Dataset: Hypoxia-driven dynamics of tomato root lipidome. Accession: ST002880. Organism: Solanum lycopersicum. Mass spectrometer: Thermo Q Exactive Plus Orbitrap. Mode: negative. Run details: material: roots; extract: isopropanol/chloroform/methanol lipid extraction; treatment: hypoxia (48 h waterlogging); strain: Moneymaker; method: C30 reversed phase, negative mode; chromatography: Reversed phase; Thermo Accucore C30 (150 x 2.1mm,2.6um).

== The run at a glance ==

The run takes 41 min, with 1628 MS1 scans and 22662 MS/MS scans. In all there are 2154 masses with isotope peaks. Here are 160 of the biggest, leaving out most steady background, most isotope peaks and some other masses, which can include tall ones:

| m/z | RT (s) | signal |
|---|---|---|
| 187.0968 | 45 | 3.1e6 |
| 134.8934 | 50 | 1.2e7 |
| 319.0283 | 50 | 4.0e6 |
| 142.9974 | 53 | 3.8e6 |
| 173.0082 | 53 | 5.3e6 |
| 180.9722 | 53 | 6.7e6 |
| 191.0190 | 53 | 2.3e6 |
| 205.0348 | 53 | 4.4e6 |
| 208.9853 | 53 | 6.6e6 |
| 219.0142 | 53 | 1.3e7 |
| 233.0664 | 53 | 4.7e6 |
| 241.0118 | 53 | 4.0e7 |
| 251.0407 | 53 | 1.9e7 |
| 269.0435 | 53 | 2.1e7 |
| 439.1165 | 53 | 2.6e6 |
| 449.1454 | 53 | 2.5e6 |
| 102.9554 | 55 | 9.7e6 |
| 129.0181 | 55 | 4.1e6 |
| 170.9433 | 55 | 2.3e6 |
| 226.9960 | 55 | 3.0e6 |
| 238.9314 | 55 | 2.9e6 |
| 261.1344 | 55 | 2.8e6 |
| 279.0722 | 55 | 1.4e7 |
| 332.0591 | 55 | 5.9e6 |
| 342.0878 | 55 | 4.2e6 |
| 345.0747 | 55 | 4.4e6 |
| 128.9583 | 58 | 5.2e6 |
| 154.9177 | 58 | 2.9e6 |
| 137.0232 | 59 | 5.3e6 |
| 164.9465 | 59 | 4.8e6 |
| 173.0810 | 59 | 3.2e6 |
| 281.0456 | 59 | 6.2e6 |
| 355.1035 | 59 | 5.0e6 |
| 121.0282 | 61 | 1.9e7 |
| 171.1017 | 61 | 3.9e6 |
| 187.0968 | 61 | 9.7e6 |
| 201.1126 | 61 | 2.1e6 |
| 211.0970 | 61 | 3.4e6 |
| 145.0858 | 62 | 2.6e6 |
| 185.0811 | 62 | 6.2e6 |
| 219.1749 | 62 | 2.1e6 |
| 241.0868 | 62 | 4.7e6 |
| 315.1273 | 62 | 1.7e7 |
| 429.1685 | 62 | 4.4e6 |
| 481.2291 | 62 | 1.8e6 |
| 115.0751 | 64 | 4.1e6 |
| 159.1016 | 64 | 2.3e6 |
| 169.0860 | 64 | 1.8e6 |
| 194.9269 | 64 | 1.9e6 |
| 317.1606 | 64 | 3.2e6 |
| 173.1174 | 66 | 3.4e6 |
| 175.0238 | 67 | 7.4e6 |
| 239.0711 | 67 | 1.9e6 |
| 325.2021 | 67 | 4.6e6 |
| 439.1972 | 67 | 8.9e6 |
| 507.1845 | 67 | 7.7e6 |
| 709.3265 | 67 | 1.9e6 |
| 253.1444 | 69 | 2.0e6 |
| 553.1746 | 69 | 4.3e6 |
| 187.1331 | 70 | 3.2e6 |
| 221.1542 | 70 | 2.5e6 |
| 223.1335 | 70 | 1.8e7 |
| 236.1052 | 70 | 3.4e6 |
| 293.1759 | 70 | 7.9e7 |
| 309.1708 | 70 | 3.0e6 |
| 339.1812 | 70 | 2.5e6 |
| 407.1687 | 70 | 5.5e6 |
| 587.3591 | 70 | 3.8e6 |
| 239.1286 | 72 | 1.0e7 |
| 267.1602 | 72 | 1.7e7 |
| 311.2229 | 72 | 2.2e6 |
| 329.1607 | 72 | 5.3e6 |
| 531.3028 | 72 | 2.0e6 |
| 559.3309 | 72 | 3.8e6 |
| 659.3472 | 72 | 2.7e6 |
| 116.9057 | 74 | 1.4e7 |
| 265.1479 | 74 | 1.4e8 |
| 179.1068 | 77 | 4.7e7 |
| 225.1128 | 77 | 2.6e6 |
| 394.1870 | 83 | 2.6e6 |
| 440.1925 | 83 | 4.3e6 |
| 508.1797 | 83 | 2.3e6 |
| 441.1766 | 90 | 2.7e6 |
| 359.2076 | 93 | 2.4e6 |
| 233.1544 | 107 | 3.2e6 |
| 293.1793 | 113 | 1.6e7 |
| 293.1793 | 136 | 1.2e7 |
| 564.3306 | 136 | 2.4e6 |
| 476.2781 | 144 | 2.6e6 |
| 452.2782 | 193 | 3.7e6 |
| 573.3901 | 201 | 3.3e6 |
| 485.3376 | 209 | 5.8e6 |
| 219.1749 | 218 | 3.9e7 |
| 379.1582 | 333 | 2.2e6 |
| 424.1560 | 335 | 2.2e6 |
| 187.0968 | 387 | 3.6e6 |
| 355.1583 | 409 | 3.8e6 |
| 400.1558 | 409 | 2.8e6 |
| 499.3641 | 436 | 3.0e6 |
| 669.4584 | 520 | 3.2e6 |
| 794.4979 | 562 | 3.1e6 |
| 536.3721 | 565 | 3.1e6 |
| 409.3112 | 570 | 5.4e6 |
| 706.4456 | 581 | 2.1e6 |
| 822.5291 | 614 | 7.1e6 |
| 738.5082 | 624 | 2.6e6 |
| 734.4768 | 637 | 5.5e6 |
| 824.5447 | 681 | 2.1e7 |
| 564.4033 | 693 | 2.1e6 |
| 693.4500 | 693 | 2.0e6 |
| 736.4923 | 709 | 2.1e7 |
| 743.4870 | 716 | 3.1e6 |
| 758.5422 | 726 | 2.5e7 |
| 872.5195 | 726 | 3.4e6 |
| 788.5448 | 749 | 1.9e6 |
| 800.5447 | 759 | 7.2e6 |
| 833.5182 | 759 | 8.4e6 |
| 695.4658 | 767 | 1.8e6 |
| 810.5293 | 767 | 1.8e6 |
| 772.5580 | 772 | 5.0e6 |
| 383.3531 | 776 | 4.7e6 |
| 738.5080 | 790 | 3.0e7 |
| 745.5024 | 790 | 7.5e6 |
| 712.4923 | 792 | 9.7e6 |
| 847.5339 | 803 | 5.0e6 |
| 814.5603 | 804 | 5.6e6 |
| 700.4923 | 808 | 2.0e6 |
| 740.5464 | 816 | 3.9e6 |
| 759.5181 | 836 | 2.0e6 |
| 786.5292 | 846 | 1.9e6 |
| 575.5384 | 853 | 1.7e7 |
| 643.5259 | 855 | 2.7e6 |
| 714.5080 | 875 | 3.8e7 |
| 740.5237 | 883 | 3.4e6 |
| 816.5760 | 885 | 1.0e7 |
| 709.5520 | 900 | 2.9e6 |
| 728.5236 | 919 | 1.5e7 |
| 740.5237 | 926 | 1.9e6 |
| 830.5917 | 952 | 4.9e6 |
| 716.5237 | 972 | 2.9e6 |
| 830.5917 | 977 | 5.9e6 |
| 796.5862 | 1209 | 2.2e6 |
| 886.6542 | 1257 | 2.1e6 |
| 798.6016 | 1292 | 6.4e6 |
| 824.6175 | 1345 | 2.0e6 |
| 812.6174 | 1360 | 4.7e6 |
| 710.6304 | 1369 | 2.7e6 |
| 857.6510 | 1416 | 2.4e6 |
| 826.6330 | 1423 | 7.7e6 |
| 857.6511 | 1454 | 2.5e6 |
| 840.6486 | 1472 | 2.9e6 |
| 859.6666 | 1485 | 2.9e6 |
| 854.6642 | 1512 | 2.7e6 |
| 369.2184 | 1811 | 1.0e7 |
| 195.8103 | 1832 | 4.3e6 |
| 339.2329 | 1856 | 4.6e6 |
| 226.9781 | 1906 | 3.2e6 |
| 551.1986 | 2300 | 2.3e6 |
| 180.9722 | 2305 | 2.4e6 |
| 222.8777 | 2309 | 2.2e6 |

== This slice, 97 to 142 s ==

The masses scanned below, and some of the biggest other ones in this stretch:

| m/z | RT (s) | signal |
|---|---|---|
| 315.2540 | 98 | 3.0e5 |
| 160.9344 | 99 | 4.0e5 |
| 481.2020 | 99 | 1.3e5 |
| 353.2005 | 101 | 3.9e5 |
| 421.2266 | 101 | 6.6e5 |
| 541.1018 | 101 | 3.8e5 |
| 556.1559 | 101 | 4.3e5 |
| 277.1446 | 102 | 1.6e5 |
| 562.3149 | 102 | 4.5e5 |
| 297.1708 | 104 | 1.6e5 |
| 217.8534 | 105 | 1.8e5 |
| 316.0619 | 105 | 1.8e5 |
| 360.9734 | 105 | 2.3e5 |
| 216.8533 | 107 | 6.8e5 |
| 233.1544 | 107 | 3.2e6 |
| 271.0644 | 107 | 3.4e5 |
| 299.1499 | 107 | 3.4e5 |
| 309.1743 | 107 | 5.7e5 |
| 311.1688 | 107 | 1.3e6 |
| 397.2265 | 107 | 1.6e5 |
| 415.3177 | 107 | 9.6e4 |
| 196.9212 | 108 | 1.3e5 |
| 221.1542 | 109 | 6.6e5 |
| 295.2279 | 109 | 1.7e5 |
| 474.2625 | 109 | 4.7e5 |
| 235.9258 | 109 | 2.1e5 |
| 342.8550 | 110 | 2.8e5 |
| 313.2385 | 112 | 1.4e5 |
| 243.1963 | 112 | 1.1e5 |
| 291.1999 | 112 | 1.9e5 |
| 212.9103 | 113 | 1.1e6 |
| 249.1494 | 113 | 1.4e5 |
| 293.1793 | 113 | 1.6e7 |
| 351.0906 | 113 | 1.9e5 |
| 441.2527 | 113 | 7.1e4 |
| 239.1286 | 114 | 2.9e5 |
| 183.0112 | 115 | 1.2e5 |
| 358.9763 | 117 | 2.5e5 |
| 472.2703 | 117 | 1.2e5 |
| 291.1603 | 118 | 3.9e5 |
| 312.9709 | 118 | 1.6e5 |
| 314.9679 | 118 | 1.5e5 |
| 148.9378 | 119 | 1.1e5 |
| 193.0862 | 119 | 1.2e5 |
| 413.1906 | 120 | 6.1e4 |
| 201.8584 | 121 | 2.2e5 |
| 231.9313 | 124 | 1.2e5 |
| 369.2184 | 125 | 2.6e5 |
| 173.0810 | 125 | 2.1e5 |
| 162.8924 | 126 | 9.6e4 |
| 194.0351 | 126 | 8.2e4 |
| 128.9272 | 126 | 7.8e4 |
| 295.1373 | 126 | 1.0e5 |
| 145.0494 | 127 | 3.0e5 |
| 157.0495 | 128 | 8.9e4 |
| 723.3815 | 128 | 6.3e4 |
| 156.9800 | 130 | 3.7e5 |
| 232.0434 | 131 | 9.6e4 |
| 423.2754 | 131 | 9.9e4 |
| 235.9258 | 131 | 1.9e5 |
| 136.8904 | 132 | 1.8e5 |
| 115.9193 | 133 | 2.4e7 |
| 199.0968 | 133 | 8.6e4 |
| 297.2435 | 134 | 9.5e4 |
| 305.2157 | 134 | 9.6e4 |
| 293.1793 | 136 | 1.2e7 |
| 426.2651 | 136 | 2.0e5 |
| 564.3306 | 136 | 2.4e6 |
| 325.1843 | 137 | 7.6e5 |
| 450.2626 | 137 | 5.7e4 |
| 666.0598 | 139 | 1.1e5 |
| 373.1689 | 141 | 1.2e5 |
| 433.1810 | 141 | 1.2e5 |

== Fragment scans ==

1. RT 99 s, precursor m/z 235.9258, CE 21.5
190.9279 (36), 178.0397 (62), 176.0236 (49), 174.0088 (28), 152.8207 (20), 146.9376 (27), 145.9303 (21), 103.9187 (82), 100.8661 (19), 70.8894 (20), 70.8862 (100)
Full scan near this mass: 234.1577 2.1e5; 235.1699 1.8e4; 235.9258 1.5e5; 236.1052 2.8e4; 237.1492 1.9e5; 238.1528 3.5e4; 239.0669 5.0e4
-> Reads as inorganic or metal-containing ion. A better scan would help confirm this. Estimated probability 0.78.

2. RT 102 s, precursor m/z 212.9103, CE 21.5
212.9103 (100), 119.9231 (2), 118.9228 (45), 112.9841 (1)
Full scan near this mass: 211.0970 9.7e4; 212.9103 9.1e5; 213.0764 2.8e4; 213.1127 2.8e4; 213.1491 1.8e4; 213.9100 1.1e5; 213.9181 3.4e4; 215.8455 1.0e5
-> Reads as inorganic or metal-containing ion. Estimated probability 0.80.

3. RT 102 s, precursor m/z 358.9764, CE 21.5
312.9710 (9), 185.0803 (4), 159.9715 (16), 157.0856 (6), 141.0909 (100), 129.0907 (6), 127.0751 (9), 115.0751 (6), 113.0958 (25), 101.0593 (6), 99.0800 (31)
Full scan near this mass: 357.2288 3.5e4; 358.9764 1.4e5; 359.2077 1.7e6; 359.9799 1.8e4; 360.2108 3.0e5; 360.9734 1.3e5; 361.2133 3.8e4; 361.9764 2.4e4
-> Best ion formula, uncertain: C14H10Cl3N2O3-. Much of the strong signal is not assigned to this ion. The spectrum may be mixed.

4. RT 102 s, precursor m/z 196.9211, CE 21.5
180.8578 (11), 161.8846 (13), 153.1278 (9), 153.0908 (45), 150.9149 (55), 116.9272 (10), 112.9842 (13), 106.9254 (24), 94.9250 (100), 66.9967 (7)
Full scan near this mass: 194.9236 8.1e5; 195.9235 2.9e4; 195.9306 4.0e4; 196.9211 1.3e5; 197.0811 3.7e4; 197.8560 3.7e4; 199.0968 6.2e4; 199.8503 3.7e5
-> Reads as inorganic or metal-containing ion. Estimated probability 0.80.

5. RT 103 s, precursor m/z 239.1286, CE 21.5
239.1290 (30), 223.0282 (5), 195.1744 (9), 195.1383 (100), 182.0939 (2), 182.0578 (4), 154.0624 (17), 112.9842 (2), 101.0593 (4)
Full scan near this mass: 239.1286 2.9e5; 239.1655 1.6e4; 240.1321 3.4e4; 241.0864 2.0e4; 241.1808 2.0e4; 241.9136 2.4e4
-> C13H19O4-; most likely C13H20O4 as [M-H]-. No structure assigned. A better scan would help confirm this. Estimated probability 0.78.
Annotated peaks: 239.1290 = C13H19O4- precursor | 195.1383 = C12H19O2- (loss of CO2)

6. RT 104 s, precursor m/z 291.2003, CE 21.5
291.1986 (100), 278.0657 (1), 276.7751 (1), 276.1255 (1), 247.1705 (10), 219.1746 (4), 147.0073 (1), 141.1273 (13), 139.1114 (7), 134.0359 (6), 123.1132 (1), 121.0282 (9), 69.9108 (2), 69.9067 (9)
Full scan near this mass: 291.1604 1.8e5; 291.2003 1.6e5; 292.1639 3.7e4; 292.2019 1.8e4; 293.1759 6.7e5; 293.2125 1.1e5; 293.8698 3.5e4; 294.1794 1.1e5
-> Best ion formula, uncertain: C15H31O3S-. The spectrum may be mixed.

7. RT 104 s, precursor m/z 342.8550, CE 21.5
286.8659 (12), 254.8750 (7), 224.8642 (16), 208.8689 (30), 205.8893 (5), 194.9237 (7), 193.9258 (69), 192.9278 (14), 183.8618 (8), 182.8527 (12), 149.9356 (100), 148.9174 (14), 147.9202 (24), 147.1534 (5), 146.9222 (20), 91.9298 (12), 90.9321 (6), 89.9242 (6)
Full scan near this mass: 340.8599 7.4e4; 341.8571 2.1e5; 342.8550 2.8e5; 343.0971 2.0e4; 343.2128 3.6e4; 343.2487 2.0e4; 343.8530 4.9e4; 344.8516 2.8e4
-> Reads as inorganic or metal-containing ion. Estimated probability 0.80.

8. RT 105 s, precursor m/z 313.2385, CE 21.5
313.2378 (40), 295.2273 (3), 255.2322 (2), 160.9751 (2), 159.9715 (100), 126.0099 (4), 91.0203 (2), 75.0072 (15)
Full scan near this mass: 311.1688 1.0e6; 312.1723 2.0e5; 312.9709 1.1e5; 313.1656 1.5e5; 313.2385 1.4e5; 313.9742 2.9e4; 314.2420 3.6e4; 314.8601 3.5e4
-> C18H33O4-; most likely C18H34O4 as [M-H]-. No structure assigned. Much of the strong signal is not assigned to this ion. The spectrum may be mixed.

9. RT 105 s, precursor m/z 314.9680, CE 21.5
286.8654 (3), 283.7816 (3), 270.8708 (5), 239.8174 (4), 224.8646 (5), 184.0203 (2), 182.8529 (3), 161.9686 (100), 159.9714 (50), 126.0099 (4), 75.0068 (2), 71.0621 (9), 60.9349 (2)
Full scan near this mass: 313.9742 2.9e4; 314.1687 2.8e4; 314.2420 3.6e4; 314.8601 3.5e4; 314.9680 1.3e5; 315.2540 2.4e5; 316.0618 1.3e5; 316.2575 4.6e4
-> Reads as inorganic or metal-containing ion. Estimated probability 0.80. The spectrum may be mixed.

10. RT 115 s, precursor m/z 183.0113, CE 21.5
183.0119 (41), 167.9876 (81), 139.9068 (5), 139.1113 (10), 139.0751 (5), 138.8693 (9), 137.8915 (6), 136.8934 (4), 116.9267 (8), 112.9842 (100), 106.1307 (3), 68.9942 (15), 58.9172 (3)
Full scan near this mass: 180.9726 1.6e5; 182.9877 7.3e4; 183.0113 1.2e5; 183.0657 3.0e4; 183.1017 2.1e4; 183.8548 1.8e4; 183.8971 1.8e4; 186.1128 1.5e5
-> Reads as inorganic or metal-containing ion. Estimated probability 0.80. The spectrum may be mixed.

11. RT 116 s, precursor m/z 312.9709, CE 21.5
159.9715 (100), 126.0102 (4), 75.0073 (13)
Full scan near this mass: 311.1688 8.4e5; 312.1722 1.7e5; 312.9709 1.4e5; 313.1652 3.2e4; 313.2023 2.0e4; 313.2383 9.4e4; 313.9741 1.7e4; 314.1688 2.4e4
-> [M-H]- of C13H9Cl3N2O, probably Triclocarban, O=C(Nc1ccc(Cl)cc1)Nc1ccc(Cl)c(Cl)c1. Estimated probability 0.87. Likely class: Benzene and substituted derivatives. The spectrum may be mixed.
Annotated peaks: 159.9715 = C6H4Cl2N- (piece *Nc1ccc(Cl)c(Cl)c1)
Chance of each structure for C13H9Cl3N2O [M-H]-: Triclocarban, O=C(Nc1ccc(Cl)cc1)Nc1ccc(Cl)c(Cl)c1 0.87 | not listed 0.13

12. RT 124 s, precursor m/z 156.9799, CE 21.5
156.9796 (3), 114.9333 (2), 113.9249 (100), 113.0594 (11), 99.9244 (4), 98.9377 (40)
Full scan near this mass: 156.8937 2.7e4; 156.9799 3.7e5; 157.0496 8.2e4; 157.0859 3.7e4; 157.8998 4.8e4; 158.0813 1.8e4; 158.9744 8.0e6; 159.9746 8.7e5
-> Reads as inorganic or metal-containing ion. Estimated probability 0.80.

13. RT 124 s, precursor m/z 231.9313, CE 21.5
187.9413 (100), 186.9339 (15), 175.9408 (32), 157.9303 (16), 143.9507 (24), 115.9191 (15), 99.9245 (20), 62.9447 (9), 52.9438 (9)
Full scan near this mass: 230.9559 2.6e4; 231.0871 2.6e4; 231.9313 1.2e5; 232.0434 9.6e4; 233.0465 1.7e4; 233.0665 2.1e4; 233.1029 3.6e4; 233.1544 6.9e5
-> Reads as inorganic or metal-containing ion. Estimated probability 0.80.

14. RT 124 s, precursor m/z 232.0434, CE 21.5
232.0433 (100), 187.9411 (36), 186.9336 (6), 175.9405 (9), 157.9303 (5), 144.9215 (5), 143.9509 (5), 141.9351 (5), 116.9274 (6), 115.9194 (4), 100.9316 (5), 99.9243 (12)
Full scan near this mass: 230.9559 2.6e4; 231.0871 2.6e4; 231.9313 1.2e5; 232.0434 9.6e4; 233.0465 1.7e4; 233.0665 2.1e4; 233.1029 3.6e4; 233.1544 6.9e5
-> Reads as inorganic or metal-containing ion. Estimated probability 0.80. The spectrum may be mixed.

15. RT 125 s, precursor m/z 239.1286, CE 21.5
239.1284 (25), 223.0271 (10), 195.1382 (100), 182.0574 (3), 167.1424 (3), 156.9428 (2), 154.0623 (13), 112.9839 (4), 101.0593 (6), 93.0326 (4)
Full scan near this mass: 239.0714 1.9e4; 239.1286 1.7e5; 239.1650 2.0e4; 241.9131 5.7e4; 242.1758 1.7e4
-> C13H19O4-; most likely C13H20O4 as [M-H]-. No structure assigned. A better scan would help confirm this. Estimated probability 0.92.
Annotated peaks: 239.1284 = C13H19O4- precursor | 195.1382 = C12H19O2- (loss of CO2)
Chance of each structure for C13H20O4 [M-H]-: CC(C)CC(=O)C1=C(O)C(CC(C)C)OC1=O 0.06 | CC(C)(C)C(=O)C1(O)OC(=O)C=C1C(C)(C)C (in silico) 0.06 | not listed 0.88

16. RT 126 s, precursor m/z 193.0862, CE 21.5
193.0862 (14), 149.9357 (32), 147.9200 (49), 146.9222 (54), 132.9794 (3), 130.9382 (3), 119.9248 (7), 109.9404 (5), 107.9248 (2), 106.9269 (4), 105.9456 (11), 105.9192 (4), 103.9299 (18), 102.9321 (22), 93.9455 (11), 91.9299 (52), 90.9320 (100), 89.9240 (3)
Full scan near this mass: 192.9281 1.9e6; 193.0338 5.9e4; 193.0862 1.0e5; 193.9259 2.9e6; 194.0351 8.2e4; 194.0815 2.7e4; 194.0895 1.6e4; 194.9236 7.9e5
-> Reads as inorganic or metal-containing ion. Estimated probability 0.80. The spectrum may be mixed.

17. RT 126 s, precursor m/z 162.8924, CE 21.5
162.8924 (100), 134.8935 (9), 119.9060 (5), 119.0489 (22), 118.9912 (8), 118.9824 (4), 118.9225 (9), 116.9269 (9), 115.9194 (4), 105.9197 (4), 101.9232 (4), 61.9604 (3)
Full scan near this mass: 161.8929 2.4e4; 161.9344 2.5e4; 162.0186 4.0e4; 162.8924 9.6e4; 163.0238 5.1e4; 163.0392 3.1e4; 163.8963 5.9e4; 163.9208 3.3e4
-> Reads as inorganic or metal-containing ion. Estimated probability 0.80. The spectrum may be mixed.

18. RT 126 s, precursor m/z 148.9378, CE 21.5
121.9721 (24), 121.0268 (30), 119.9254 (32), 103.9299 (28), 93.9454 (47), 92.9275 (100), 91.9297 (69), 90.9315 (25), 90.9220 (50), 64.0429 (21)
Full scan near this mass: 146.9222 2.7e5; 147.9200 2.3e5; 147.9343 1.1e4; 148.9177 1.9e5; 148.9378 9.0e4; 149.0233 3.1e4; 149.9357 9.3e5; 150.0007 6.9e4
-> Reads as inorganic or metal-containing ion. Estimated probability 0.80. The spectrum may be mixed.

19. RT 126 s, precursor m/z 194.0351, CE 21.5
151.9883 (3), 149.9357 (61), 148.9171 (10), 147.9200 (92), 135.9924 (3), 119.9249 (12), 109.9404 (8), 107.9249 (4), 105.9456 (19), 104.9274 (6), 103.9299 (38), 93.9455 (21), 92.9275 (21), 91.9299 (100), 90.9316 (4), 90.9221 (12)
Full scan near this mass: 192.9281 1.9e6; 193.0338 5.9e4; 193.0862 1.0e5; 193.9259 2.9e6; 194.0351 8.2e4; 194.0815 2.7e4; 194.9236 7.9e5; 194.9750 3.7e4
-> Reads as inorganic or metal-containing ion. Estimated probability 0.80. The spectrum may be mixed.

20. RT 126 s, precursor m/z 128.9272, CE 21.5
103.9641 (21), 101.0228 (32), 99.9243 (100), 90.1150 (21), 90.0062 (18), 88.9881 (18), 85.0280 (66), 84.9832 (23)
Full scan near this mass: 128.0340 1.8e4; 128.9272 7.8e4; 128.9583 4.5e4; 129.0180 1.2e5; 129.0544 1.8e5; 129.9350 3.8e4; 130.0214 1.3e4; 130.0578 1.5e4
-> Reads as inorganic or metal-containing ion. A better scan would help confirm this. Estimated probability 0.78. The spectrum may be mixed.

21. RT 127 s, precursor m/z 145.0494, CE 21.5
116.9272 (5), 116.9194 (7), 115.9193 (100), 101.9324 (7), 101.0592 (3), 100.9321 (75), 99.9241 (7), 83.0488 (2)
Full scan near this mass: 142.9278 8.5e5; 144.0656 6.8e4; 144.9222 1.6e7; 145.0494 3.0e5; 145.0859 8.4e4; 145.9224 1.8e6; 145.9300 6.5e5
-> Reads as inorganic or metal-containing ion. Estimated probability 0.80. The spectrum may be mixed.

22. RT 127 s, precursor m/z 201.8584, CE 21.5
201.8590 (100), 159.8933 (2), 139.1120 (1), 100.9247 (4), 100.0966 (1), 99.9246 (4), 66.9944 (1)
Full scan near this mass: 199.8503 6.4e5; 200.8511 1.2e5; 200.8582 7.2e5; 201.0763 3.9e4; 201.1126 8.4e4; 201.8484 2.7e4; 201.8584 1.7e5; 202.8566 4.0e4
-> Reads as inorganic or metal-containing ion. Estimated probability 0.80.

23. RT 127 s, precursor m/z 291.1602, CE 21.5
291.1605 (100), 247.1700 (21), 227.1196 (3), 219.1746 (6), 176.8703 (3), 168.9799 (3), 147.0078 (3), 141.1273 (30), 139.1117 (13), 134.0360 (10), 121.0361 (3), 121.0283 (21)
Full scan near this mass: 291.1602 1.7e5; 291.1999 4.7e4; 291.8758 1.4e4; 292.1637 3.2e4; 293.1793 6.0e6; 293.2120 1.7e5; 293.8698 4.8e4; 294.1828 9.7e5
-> Best ion formula, uncertain: C17H23O4-. A better scan would help confirm this.

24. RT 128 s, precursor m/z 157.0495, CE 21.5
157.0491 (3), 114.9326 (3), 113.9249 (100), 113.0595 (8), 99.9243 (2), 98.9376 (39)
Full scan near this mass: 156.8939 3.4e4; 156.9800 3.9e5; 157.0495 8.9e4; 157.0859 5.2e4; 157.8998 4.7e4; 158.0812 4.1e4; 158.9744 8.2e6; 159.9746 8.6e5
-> Reads as inorganic or metal-containing ion. Estimated probability 0.80. The spectrum may be mixed.

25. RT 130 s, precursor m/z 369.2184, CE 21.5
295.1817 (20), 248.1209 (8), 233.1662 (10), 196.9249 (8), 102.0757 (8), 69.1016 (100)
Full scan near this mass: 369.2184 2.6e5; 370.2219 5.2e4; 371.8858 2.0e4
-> Best ion formula, uncertain: C22H29N2O3-. A better scan would help confirm this. Much of the strong signal is not assigned to this ion.

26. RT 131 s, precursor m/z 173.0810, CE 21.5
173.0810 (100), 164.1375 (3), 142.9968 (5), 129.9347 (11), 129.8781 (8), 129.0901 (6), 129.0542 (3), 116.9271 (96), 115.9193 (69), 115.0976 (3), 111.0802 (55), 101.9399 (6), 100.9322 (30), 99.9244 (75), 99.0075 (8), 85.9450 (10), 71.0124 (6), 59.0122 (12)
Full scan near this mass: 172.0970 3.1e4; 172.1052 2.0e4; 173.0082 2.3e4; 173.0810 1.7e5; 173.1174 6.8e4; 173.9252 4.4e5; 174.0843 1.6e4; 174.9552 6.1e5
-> Reads as inorganic or metal-containing ion. Estimated probability 0.80.

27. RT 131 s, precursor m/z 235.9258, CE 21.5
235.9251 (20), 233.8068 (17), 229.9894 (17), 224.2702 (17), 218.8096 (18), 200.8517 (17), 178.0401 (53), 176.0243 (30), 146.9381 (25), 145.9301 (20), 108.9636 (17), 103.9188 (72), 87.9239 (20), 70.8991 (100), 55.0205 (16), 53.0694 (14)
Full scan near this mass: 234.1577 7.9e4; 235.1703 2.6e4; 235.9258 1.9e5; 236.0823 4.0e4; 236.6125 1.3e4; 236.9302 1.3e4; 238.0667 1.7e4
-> Reads as inorganic or metal-containing ion. Estimated probability 0.65.

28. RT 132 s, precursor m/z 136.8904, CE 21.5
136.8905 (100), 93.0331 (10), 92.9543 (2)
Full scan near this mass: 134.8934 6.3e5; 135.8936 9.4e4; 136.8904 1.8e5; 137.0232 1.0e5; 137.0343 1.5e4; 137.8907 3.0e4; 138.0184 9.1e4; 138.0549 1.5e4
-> Reads as inorganic or metal-containing ion. A better scan would help confirm this. Estimated probability 0.78.

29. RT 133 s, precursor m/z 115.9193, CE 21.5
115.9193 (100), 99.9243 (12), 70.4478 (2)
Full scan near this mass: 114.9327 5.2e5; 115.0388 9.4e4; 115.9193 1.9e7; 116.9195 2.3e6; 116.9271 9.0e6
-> Reads as inorganic or metal-containing ion. A better scan would help confirm this. Estimated probability 0.78.

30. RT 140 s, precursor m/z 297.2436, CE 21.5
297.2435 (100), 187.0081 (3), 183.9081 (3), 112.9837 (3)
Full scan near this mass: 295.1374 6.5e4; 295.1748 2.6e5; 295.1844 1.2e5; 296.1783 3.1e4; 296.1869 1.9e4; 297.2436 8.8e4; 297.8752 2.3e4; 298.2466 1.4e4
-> Composition C18H33O3-; not identified further.

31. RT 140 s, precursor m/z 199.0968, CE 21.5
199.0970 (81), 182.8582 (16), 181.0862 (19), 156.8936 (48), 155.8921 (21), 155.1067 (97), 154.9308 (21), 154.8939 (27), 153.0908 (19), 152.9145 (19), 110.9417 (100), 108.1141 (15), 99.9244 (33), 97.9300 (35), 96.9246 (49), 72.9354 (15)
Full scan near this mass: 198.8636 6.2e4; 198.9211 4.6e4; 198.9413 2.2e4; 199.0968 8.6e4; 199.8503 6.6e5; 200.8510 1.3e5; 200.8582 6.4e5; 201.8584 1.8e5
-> Best ion formula, uncertain: C10H15O4-. A better scan would help confirm this. The spectrum may be mixed.

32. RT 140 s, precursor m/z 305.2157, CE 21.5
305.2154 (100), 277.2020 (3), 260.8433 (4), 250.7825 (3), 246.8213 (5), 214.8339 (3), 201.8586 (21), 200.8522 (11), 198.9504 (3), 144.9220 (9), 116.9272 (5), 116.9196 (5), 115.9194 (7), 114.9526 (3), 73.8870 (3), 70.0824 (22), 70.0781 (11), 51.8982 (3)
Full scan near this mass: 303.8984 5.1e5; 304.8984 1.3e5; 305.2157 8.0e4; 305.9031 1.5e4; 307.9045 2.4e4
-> Composition C16H33O3S-; not identified further. A better scan would help confirm this. The spectrum may be mixed.

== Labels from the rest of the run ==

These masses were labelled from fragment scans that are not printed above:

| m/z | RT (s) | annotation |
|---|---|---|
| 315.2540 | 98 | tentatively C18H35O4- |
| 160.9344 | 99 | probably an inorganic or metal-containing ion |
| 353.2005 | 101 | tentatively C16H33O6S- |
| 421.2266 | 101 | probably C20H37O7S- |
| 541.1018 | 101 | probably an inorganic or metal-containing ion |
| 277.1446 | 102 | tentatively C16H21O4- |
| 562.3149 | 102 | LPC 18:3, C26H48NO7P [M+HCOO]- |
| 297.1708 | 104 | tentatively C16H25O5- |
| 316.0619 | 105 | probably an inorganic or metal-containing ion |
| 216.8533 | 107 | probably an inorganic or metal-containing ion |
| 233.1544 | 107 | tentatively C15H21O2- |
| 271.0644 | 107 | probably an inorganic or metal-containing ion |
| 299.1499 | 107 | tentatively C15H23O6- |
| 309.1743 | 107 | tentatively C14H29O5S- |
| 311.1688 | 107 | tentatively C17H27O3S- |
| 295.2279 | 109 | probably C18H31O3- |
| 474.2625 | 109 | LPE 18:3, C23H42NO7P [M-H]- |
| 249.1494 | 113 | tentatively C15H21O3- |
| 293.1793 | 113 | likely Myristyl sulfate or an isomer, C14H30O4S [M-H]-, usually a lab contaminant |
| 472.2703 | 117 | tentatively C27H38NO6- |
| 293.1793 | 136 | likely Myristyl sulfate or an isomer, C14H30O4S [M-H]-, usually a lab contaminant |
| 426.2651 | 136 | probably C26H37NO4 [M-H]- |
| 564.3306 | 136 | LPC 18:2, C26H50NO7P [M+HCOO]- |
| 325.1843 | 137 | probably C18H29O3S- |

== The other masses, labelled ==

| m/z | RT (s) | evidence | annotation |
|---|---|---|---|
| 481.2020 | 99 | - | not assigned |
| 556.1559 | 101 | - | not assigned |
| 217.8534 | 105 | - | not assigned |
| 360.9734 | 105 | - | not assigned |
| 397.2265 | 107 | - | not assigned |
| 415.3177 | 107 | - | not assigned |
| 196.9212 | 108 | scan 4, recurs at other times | probably an inorganic or metal-containing ion (perhaps background, or a peak's tail) |
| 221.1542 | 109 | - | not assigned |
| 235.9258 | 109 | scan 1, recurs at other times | probably an inorganic or metal-containing ion (perhaps background, or a peak's tail) |
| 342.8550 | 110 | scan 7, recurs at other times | probably an inorganic or metal-containing ion (perhaps background, or a peak's tail) |
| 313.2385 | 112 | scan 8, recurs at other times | probably C18H34O4 [M-H]- (the spectrum may be mixed) (perhaps background, or a peak's tail) |
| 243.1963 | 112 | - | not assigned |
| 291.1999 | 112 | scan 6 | tentatively C15H31O3S- (the spectrum may be mixed) |
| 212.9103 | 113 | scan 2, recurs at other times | probably an inorganic or metal-containing ion (perhaps background, or a peak's tail) |
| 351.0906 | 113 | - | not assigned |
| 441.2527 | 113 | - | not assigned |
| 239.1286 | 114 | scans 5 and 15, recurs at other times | probably C13H20O4 [M-H]- (perhaps background, or a peak's tail) |
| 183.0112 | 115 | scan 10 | probably an inorganic or metal-containing ion |
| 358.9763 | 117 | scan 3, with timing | probably [M+HCOO]- of the molecule that gives 312.9709 (likely Triclocarban), usually a lab contaminant |
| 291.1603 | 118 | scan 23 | tentatively C17H23O4- |
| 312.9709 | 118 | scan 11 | likely Triclocarban, C13H9Cl3N2O [M-H]- (the spectrum may be mixed), usually a lab contaminant |
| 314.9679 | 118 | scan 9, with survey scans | probably an isotope peak of 312.9709 |
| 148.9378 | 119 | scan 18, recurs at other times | probably an inorganic or metal-containing ion (perhaps background, or a peak's tail) |
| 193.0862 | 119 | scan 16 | probably an inorganic or metal-containing ion |
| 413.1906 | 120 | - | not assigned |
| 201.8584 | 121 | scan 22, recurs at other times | probably an inorganic or metal-containing ion (perhaps background, or a peak's tail) |
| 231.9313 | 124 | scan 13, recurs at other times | probably an inorganic or metal-containing ion (perhaps background, or a peak's tail) |
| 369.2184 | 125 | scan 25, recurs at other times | tentatively C22H29N2O3- (the spectrum may be mixed) (perhaps background, or a peak's tail) |
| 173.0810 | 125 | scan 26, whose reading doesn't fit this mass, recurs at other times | not assigned (perhaps background, or a peak's tail) |
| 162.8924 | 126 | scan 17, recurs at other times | probably an inorganic or metal-containing ion (perhaps background, or a peak's tail) |
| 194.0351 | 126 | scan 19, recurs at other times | probably an inorganic or metal-containing ion (perhaps background, or a peak's tail) |
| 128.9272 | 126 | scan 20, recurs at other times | probably an inorganic or metal-containing ion (perhaps background, or a peak's tail) |
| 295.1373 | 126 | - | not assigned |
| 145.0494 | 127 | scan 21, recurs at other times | probably an inorganic or metal-containing ion (perhaps background, or a peak's tail) |
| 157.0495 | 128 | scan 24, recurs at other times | probably an inorganic or metal-containing ion (perhaps background, or a peak's tail) |
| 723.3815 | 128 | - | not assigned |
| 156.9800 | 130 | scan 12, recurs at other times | probably an inorganic or metal-containing ion (perhaps background, or a peak's tail) |
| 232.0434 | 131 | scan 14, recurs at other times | probably an inorganic or metal-containing ion (perhaps background, or a peak's tail) |
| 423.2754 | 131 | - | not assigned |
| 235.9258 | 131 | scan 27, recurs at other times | probably an inorganic or metal-containing ion (perhaps background, or a peak's tail) |
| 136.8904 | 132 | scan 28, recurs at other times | probably an inorganic or metal-containing ion (perhaps background, or a peak's tail) |
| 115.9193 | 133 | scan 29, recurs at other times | probably an inorganic or metal-containing ion (perhaps background, or a peak's tail) |
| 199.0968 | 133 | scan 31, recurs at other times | tentatively C10H15O4- (the spectrum may be mixed) (perhaps background, or a peak's tail) |
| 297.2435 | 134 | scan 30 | probably C18H33O3- |
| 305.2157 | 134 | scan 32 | probably C16H33O3S- (the spectrum may be mixed) |
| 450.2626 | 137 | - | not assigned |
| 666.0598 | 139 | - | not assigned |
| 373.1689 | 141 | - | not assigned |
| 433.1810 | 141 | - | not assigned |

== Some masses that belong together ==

- At 118 s, 2 masses probably come from one molecule, likely Triclocarban (C13H9Cl3N2O), usually a lab contaminant: 312.9709 [M-H]- and 358.9763 [M+HCOO]-.